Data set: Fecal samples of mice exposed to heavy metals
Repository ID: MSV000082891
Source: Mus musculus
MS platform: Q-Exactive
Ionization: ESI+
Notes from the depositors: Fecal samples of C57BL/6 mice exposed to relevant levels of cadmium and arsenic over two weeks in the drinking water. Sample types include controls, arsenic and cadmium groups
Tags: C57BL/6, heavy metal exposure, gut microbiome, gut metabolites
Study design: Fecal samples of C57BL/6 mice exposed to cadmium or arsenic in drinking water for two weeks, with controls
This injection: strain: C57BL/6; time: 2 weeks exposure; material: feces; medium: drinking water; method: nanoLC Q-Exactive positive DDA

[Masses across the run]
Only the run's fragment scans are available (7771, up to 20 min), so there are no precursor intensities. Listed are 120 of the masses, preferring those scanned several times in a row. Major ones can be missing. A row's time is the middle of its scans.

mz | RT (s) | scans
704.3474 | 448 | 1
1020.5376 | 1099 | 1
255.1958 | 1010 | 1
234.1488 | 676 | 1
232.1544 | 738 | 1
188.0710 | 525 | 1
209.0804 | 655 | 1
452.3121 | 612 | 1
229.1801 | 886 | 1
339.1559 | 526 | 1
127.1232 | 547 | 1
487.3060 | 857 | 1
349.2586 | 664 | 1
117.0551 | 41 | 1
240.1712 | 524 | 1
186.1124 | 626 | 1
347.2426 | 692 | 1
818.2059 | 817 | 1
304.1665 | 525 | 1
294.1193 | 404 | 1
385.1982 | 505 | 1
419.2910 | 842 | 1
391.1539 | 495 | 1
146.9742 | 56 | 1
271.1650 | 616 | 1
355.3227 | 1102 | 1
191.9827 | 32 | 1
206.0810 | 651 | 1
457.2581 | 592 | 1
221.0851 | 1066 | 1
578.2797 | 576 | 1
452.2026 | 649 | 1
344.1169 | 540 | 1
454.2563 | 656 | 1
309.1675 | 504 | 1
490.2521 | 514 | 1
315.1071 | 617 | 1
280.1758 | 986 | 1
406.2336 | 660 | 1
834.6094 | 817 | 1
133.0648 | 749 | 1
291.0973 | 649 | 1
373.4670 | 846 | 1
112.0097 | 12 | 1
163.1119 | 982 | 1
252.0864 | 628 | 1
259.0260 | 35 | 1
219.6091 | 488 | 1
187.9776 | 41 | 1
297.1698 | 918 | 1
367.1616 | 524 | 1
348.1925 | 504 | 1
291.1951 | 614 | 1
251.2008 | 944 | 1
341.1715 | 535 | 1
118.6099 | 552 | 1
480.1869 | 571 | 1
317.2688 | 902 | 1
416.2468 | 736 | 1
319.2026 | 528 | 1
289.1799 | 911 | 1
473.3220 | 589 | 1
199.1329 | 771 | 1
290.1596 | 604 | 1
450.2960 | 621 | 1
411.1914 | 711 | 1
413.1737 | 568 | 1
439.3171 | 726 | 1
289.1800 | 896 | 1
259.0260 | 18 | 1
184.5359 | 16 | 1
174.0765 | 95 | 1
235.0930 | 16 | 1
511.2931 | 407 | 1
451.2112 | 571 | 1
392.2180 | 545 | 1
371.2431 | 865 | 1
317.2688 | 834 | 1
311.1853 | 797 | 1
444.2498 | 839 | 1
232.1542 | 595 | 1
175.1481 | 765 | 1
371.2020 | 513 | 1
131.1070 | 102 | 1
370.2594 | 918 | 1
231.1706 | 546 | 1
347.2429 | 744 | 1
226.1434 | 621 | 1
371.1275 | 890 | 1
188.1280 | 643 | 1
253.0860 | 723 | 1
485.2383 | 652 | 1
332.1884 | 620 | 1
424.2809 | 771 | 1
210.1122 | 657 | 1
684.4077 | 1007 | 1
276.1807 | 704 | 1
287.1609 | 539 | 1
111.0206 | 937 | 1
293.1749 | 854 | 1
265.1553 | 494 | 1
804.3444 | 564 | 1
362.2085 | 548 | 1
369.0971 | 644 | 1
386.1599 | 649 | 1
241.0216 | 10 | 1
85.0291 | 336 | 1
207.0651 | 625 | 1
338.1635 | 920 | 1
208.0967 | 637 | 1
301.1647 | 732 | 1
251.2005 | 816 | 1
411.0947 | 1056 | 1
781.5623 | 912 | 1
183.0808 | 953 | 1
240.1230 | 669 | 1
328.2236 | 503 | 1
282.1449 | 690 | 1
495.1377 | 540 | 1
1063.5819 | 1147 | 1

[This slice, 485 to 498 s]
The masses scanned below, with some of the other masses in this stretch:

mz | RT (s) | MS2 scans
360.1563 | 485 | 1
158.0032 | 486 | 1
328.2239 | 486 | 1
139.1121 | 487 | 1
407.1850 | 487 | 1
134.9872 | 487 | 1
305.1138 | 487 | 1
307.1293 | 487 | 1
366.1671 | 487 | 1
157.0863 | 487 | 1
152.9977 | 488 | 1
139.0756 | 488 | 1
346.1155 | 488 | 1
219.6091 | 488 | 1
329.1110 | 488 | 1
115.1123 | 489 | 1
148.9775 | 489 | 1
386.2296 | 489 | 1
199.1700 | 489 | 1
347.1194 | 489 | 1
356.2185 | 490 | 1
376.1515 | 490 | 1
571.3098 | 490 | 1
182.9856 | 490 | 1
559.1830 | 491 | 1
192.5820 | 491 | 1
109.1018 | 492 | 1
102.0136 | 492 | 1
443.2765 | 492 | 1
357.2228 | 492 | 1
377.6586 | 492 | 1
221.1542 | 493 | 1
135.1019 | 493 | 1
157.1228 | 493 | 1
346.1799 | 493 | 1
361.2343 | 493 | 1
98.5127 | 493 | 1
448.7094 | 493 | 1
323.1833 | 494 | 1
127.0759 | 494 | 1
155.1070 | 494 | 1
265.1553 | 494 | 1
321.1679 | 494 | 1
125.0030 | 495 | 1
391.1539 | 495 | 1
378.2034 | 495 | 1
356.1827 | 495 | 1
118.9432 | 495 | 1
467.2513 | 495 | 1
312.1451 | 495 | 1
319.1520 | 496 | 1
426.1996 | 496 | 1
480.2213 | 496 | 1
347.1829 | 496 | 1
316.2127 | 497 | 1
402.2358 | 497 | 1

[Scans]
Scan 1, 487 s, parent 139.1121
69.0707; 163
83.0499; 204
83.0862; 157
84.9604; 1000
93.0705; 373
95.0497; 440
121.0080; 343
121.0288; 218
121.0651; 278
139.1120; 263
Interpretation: Ion formula C9H15O+; adduct and structure open.

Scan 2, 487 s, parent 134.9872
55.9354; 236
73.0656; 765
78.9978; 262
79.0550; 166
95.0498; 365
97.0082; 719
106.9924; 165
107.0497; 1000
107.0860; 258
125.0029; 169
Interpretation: Likely inorganic or metal-containing ion. A better scan would help confirm this.

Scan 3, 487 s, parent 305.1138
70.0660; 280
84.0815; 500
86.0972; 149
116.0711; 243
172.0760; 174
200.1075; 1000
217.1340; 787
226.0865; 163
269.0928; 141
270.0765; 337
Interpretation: Tentative composition C15H17N2O5+.
Peak formulas, by exact mass: 70.0660 = C4H8N+; 84.0815 = C5H10N+; 86.0972 = C5H12N+; 116.0711 = C5H10NO2+; 172.0760 = C11H10NO+; 200.1075 = C13H14NO+; 217.1340 = C13H17N2O+ (loss of C2O4); 226.0865 = C14H12NO2+ (loss of CH5NO3); 269.0928 = C15H13N2O3+ (loss of 2 H2O); 270.0765 = C15H12NO4+ (loss of H2O + NH3)

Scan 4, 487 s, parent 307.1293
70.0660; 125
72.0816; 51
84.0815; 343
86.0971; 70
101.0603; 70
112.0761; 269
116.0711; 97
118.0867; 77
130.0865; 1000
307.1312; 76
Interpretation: Ion formula C15H19N2O5+; adduct and structure open.
Peak formulas, by exact mass: 70.0660 = C4H8N+; 72.0816 = C4H10N+; 84.0815 = C5H10N+; 86.0971 = C5H12N+; 101.0603 = C5H9O2+; 112.0761 = C6H10NO+; 116.0711 = C5H10NO2+; 118.0867 = C5H12NO2+; 130.0865 = C6H12NO2+; 307.1312 = C15H19N2O5+ precursor

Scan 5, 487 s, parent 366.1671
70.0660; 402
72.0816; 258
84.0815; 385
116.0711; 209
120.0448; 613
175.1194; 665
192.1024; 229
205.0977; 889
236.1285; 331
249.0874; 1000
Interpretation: Small ions: 116.0711 C5H10NO2+, 84.0815 C5H10N+, 72.0816 C4H10N+, 70.0660 C4H8N+. Possible markers: 84.0815 (lysine or pipecolate immonium), 70.0660 (proline immonium). No confident formula. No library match.

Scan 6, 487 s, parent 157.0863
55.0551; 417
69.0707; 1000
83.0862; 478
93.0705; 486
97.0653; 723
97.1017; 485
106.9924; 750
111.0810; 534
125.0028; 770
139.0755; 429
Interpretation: C8H13O3+; most likely C8H12O3 as [M+H]+. No structure assigned.
Peak formulas, by exact mass: 55.0551 = C4H7+; 69.0707 = C5H9+ (loss of C3H4O3); 83.0862 = C6H11+ (loss of C2H2O3); 93.0705 = C7H9+ (loss of CH2O2 + H2O); 97.0653 = C6H9O+ (loss of C2H4O2); 111.0810 = C7H11O+ (loss of CH2O2); 139.0755 = C8H11O2+ (loss of H2O)

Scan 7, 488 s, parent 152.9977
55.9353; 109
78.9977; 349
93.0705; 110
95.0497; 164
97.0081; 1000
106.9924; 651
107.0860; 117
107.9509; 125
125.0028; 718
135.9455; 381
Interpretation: Likely iron adduct ion: FeC4H10ONa+.

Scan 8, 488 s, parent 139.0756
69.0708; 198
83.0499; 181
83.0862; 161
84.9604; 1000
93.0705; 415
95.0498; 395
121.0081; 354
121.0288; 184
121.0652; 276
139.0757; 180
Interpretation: C8H11O2+; most likely C8H10O2 as [M+H]+. No structure assigned.
Peak formulas, by exact mass: 69.0708 = C5H9+ (loss of C3H2O2); 83.0499 = C5H7O+ (loss of C3H4O); 83.0862 = C6H11+ (loss of C2O2); 93.0705 = C7H9+ (loss of CH2O2); 95.0498 = C6H7O+ (loss of C2H4O); 121.0652 = C8H9O+ (loss of H2O); 139.0757 = C8H11O2+ precursor
Candidates for C8H10O2 [M+H]+, with the chance of each: 2-Phenoxyethanol, OCCOc1ccccc1: 12%; 4-Hydroxyphenylethanol, OCCc1ccc(O)cc1: 8%; other: 80%

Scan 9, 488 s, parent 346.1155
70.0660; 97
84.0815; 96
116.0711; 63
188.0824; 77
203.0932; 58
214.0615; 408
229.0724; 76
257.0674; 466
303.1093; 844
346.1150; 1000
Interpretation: Losses from the precursor: HNCO to 303.1093. Small ions: 116.0711 C5H10NO2+, 84.0815 C5H10N+, 70.0660 C4H8N+. No confident formula. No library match.

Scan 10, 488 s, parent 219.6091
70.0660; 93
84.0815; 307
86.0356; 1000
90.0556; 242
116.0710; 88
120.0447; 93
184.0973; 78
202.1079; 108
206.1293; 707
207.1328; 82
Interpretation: No confident formula. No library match.

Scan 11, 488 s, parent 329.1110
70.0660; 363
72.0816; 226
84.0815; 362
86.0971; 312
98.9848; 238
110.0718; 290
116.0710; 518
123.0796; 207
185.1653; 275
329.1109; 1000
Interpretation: Ion formula C15H18N2NaO5+; adduct and structure open. Another ion of the same compound would help confirm this.
Peak formulas, by exact mass: 70.0660 = C4H8N+; 72.0816 = C4H10N+; 84.0815 = C5H10N+; 86.0971 = C5H12N+; 116.0710 = C5H10NO2+; 329.1109 = C15H18N2NaO5+ precursor

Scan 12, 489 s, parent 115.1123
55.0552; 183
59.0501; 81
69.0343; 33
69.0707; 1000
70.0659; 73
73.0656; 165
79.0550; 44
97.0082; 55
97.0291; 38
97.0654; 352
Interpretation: C7H15O+; most likely C7H14O as [M+H]+. No structure assigned. Class: Organooxygen compounds.
Peak formulas, by exact mass: 55.0552 = C4H7+ (loss of C3H8O); 59.0501 = C3H7O+ (loss of C4H8); 69.0707 = C5H9+ (loss of C2H6O); 73.0656 = C4H9O+ (loss of C3H6)

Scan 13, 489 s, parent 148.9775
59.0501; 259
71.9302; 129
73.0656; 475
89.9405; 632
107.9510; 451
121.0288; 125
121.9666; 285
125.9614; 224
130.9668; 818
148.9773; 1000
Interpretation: Likely iron adduct ion: FeC2H7NO3+.

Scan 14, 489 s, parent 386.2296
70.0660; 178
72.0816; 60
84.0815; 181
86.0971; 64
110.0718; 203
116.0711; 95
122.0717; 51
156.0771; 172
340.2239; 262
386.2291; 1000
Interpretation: Tentative composition C18H32N3O6+. A better scan would help confirm this.
Peak formulas, by exact mass: 70.0660 = C4H8N+; 72.0816 = C4H10N+; 84.0815 = C5H10N+; 86.0971 = C5H12N+; 110.0718 = C5H8N3+; 116.0711 = C5H10NO2+; 122.0717 = C6H8N3+; 156.0771 = C6H10N3O2+; 340.2239 = C17H30N3O4+ (loss of CH2O2); 386.2291 = C18H32N3O6+ precursor

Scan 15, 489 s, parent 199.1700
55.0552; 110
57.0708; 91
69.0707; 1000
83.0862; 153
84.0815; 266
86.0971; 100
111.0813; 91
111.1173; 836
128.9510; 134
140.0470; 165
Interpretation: Small ions: 111.1173 C8H15+, 111.0813 C7H11O+, 83.0862 C6H11+, 69.0707 C5H9+, 57.0708 C4H9+, 55.0552 C4H7+. No confident formula. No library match.

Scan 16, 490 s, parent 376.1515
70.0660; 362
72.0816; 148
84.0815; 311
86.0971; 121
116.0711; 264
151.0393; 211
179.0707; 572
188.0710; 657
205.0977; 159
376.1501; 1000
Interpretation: Candidate ion formulas, none certain: C18H22N3O6+ 0.57. If right, neutral C18H21N3O6, [M+H]+. Assuming C18H22N3O6+: fragments: 205.0977 C11H13N2O2+, 188.0710 C11H10NO2+, 179.0707 C10H11O3+, 151.0393 C8H7O3+, 116.0711 C5H10NO2+, 86.0971 C5H12N+, 84.0815 C5H10N+, 72.0816 C4H10N+, 70.0660 C4H8N+. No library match.

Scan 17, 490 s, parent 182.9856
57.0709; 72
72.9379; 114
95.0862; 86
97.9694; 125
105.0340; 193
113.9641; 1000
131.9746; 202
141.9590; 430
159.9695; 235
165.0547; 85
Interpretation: Likely iron adduct ion: FeC5H7N2O2+.

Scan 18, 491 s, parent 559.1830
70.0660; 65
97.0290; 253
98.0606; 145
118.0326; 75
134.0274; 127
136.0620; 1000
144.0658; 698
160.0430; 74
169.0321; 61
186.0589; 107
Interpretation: Small ions: 144.0658 C6H10NO3+, 98.0606 C5H8NO+, 97.0290 C5H5O2+, 70.0660 C4H8N+. No confident formula. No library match.

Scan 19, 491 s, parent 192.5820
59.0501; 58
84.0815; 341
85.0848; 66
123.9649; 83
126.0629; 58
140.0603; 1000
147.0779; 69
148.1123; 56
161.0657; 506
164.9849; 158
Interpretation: No confident formula. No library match.

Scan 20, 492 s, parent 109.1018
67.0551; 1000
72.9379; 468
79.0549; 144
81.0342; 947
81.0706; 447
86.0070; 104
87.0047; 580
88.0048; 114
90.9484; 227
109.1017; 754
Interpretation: Ion formula C8H13+; adduct and structure open.

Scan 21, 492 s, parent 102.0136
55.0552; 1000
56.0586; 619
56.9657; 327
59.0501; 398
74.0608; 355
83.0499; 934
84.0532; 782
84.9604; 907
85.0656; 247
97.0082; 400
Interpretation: No confident formula. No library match.

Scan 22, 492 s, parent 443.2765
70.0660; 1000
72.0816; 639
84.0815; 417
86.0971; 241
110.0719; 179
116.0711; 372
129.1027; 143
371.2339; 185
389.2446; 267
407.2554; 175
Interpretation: Losses from the precursor: 2 H2O to 407.2554, 3 H2O to 389.2446. Small ions: 116.0711 C5H10NO2+, 86.0971 C5H12N+, 84.0815 C5H10N+, 72.0816 C4H10N+, 70.0660 C4H8N+. Possible markers: 86.0971 (leucine or isoleucine immonium), 84.0815 (lysine or pipecolate immonium), 70.0660 (proline immonium). Candidate ion formulas, none certain: C22H39N2O7+ 0.36. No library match.

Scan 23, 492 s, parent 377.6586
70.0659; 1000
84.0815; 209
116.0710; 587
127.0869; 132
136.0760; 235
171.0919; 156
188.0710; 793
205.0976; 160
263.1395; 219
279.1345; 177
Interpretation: Small ions: 171.0919 C11H11N2+, 116.0710 C5H10NO2+, 84.0815 C5H10N+, 70.0659 C4H8N+. Possible markers: 84.0815 (lysine or pipecolate immonium), 70.0659 (proline immonium). No confident formula. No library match.

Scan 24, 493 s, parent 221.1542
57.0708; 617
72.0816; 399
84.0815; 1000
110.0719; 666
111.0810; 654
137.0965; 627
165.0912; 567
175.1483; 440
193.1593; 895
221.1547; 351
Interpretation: The ion at 111.0810 would be the monomer if this is a proton-bound dimer. Losses from the precursor: CO to 193.1593, CH2O2 to 175.1483, C4H8 to 165.0912. Small ions: 111.0810 C7H11O+, 84.0815 C5H10N+, 72.0816 C4H10N+, 57.0708 C4H9+. Possible markers: 84.0815 (lysine or pipecolate immonium). No confident formula. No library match.

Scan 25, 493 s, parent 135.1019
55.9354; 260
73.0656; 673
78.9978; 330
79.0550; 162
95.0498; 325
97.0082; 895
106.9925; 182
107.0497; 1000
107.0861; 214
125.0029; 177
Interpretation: C6H15O3+; most likely C6H14O3 as [M+H]+. No structure assigned. Some main peaks are unassigned, so the spectrum may be mixed.

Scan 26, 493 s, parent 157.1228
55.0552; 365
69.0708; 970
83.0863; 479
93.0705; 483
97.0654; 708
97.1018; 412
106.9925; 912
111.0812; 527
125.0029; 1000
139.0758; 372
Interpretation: Losses from the precursor: C2H6O to 111.0812, C2H4O2 to 97.1018. Small ions: 111.0812 C7H11O+, 97.1018 C7H13+, 97.0654 C6H9O+, 83.0863 C6H11+, 69.0708 C5H9+, 55.0552 C4H7+. No confident formula. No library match.

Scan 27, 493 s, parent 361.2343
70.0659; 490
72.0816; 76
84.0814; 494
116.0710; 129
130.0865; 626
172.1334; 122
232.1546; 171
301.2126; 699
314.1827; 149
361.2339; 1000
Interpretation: C17H33N2O6+; most likely C17H32N2O6 as [M+H]+. No structure assigned. Class: Carboxylic acids and derivatives.
Peak formulas, by exact mass: 70.0659 = C4H8N+; 72.0816 = C4H10N+; 84.0814 = C5H10N+; 116.0710 = C5H10NO2+; 130.0865 = C6H12NO2+; 172.1334 = C9H18NO2+; 232.1546 = C11H22NO4+; 301.2126 = C15H29N2O4+ (loss of C2H4O2); 361.2339 = C17H33N2O6+ precursor

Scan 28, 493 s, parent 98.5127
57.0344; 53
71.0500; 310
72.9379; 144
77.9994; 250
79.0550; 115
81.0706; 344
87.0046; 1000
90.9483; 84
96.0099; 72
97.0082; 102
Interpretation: No confident formula. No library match.

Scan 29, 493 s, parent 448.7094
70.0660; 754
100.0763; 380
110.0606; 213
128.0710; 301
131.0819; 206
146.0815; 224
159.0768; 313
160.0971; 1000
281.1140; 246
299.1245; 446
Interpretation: Small ions: 159.0768 C6H11N2O3+, 146.0815 C6H12NO3+, 131.0819 C5H11N2O2+, 110.0606 C6H8NO+, 100.0763 C5H10NO+, 70.0660 C4H8N+. Possible markers: 70.0660 (proline immonium). No confident formula. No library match.

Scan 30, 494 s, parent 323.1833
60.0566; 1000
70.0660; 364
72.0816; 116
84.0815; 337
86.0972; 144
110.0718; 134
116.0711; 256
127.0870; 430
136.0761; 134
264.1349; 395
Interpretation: Small ions: 116.0711 C5H10NO2+, 86.0972 C5H12N+, 84.0815 C5H10N+, 72.0816 C4H10N+, 70.0660 C4H8N+. Possible markers: 84.0815 (lysine or pipecolate immonium), 70.0660 (proline immonium). No confident formula. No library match.

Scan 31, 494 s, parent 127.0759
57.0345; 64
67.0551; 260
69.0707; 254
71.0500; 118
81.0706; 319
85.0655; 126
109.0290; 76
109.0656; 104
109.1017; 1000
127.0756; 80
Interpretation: C7H11O2+; most likely C7H10O2 as [M+H]+. No structure assigned.
Peak formulas, by exact mass: 57.0345 = C3H5O+ (loss of C4H6O); 67.0551 = C5H7+ (loss of C2H4O2); 69.0707 = C5H9+ (loss of C2H2O2); 71.0500 = C4H7O+ (loss of C3H4O); 81.0706 = C6H9+ (loss of CH2O2); 85.0655 = C5H9O+ (loss of C2H2O); 109.0656 = C7H9O+ (loss of H2O); 127.0756 = C7H11O2+ precursor

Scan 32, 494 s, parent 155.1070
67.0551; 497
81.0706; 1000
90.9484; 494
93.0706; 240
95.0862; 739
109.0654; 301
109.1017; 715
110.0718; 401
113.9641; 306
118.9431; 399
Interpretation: C9H15O2+; most likely C9H14O2 as [M+H]+. No structure assigned.
Peak formulas, by exact mass: 67.0551 = C5H7+ (loss of C4H8O2); 81.0706 = C6H9+ (loss of C3H6O2); 93.0706 = C7H9+ (loss of C2H6O2); 95.0862 = C7H11+ (loss of C2H4O2); 109.0654 = C7H9O+ (loss of C2H6O); 109.1017 = C8H13+ (loss of CH2O2)

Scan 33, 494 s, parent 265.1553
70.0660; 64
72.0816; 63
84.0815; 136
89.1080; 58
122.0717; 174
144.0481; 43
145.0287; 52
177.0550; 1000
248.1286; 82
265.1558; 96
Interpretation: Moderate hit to Feruloylputrescine, COc1cc(C=CC(=O)NCCCCN)ccc1O; C14H20N2O3 as [M+H]+. The formula is firmer than the structure. Compound class: Phenylpropanoids and polyketides / Cinnamic acids and derivatives.
Peak formulas, by exact mass: 72.0816 = C4H10N+; 89.1080 = C4H13N2+; 145.0287 = C9H5O2+; 177.0550 = C10H9O3+ (loss of C4H12N2); 248.1286 = C14H18NO3+ (loss of NH3); 265.1558 = C14H21N2O3+ precursor

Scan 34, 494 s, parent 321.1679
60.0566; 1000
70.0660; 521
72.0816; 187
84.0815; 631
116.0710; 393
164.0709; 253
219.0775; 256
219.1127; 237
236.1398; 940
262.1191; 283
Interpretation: Small ions: 116.0710 C5H10NO2+, 84.0815 C5H10N+, 72.0816 C4H10N+, 70.0660 C4H8N+. Possible markers: 84.0815 (lysine or pipecolate immonium), 70.0660 (proline immonium). No confident formula. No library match.

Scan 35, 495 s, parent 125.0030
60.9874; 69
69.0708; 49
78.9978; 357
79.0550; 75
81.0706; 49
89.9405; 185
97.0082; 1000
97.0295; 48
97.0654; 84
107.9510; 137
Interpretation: Losses from the precursor: CO to 97.0082, CH2O2 to 78.9978. No confident formula. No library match.

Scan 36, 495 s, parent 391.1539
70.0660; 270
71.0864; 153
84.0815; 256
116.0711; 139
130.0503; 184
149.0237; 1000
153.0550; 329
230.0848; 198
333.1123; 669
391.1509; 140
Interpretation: Candidate ion formulas, none certain: C16H27N2O7S+ 0.57. If right, neutral C16H26N2O7S, [M+H]+. Assuming C16H27N2O7S+: assigned ions: 333.1123 C13H21N2O6S+, 230.0848 C10H16NO3S+, 153.0550 C8H9O3+, 149.0237 C8H5O3+, 130.0503 C5H8NO3+, 116.0711 C5H10NO2+, 84.0815 C5H10N+, 71.0864 C5H11+, 70.0660 C4H8N+. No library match.

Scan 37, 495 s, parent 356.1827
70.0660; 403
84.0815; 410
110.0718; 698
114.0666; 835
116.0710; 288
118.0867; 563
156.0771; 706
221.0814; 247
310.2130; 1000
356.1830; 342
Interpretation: C16H26N3O6+; most likely C16H25N3O6 as [M+H]+. No structure assigned.
Peak formulas, by exact mass: 70.0660 = C4H8N+; 84.0815 = C5H10N+; 110.0718 = C5H8N3+; 114.0666 = C4H8N3O+; 116.0710 = C5H10NO2+; 118.0867 = C5H12NO2+; 156.0771 = C6H10N3O2+; 221.0814 = C12H13O4+; 356.1830 = C16H26N3O6+ precursor

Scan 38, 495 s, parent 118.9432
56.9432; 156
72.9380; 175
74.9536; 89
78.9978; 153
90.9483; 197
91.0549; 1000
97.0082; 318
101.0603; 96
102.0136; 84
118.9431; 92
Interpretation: Likely iron adduct ion: FeCH3O3+.

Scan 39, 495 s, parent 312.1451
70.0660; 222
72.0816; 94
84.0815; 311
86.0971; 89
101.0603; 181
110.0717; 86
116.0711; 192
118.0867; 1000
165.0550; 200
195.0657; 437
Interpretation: Tentative composition C15H22NO6+.
Peak formulas, by exact mass: 70.0660 = C4H8N+; 72.0816 = C4H10N+; 84.0815 = C5H10N+; 86.0971 = C5H12N+; 101.0603 = C5H9O2+; 116.0711 = C5H10NO2+; 118.0867 = C5H12NO2+; 165.0550 = C9H9O3+; 195.0657 = C10H11O4+

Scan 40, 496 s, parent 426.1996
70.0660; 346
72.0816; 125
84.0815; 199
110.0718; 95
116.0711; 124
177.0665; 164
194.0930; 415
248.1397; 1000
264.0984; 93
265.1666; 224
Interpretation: Small ions: 116.0711 C5H10NO2+, 84.0815 C5H10N+, 72.0816 C4H10N+, 70.0660 C4H8N+. Possible markers: 84.0815 (lysine or pipecolate immonium), 70.0660 (proline immonium). No confident formula. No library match.

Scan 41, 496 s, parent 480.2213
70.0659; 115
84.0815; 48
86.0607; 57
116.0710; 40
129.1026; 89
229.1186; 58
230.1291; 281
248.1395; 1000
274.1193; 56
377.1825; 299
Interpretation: Small ions: 86.0607 C4H8NO+, 70.0659 C4H8N+. No confident formula. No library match.

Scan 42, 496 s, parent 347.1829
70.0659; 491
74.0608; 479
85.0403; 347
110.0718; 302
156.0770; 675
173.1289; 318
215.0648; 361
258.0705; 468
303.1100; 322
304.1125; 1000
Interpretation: Small ions: 156.0770 C6H10N3O2+, 85.0403 C3H5N2O+, 74.0608 C3H8NO+, 70.0659 C4H8N+. Possible markers: 70.0659 (proline immonium). No confident formula. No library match.

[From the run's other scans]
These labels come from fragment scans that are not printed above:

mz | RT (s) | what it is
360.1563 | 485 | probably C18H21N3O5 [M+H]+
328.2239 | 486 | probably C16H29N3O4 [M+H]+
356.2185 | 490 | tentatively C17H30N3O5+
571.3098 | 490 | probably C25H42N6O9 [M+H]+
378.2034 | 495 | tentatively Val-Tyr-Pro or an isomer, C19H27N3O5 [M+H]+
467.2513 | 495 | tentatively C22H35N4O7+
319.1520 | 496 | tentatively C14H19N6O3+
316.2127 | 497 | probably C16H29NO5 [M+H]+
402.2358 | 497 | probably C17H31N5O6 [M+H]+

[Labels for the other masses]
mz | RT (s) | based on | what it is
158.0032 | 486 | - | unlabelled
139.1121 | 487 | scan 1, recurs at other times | probably C9H15O+ (perhaps background, or a peak's tail)
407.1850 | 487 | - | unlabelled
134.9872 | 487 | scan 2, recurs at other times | probably an inorganic or metal-containing ion (perhaps background, or a peak's tail)
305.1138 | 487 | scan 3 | tentatively C15H17N2O5+
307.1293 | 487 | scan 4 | C15H19N2O5+
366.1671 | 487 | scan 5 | unlabelled
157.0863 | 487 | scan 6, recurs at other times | probably C8H12O3 [M+H]+ (perhaps background, or a peak's tail)
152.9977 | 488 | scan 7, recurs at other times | probably an iron adduct ion (perhaps background, or a peak's tail)
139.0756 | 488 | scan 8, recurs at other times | probably C8H10O2 [M+H]+ (perhaps background, or a peak's tail)
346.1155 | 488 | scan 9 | unlabelled
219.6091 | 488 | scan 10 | unlabelled
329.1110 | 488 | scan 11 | probably C15H18N2NaO5+
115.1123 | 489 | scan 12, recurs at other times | probably C7H14O [M+H]+ (perhaps background, or a peak's tail)
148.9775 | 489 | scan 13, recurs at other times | probably an iron adduct ion (perhaps background, or a peak's tail)
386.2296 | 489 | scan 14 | tentatively C18H32N3O6+
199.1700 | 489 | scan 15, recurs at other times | unlabelled (perhaps background, or a peak's tail)
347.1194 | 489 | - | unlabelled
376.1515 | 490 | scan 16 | unlabelled
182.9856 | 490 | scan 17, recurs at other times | probably an iron adduct ion (perhaps background, or a peak's tail)
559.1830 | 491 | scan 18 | unlabelled
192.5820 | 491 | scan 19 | unlabelled
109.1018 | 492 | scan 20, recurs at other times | probably C8H13+ (perhaps background, or a peak's tail)
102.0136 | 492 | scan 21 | unlabelled
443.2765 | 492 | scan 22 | unlabelled
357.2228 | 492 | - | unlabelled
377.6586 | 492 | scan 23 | unlabelled
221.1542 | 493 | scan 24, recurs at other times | unlabelled (perhaps background, or a peak's tail)
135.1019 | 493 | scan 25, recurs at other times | probably C6H14O3 [M+H]+ (the spectrum may be mixed) (perhaps background, or a peak's tail)
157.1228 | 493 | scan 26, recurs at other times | unlabelled (perhaps background, or a peak's tail)
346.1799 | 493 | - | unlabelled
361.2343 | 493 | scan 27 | probably C17H32N2O6 [M+H]+
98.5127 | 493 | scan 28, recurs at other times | unlabelled (perhaps background, or a peak's tail)
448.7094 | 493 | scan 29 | unlabelled
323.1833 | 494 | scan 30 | unlabelled
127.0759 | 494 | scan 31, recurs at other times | probably C7H10O2 [M+H]+ (perhaps background, or a peak's tail)
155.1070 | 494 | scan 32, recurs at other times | probably C9H14O2 [M+H]+ (perhaps background, or a peak's tail)
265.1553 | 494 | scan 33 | tentatively Feruloylputrescine or an isomer, C14H20N2O3 [M+H]+
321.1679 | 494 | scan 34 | unlabelled
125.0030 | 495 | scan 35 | unlabelled
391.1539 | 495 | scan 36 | unlabelled
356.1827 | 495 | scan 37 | probably C16H25N3O6 [M+H]+
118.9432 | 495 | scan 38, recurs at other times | probably an iron adduct ion (perhaps background, or a peak's tail)
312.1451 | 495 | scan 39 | tentatively C15H22NO6+
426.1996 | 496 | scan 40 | unlabelled
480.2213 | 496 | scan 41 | unlabelled
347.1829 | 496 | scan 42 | unlabelled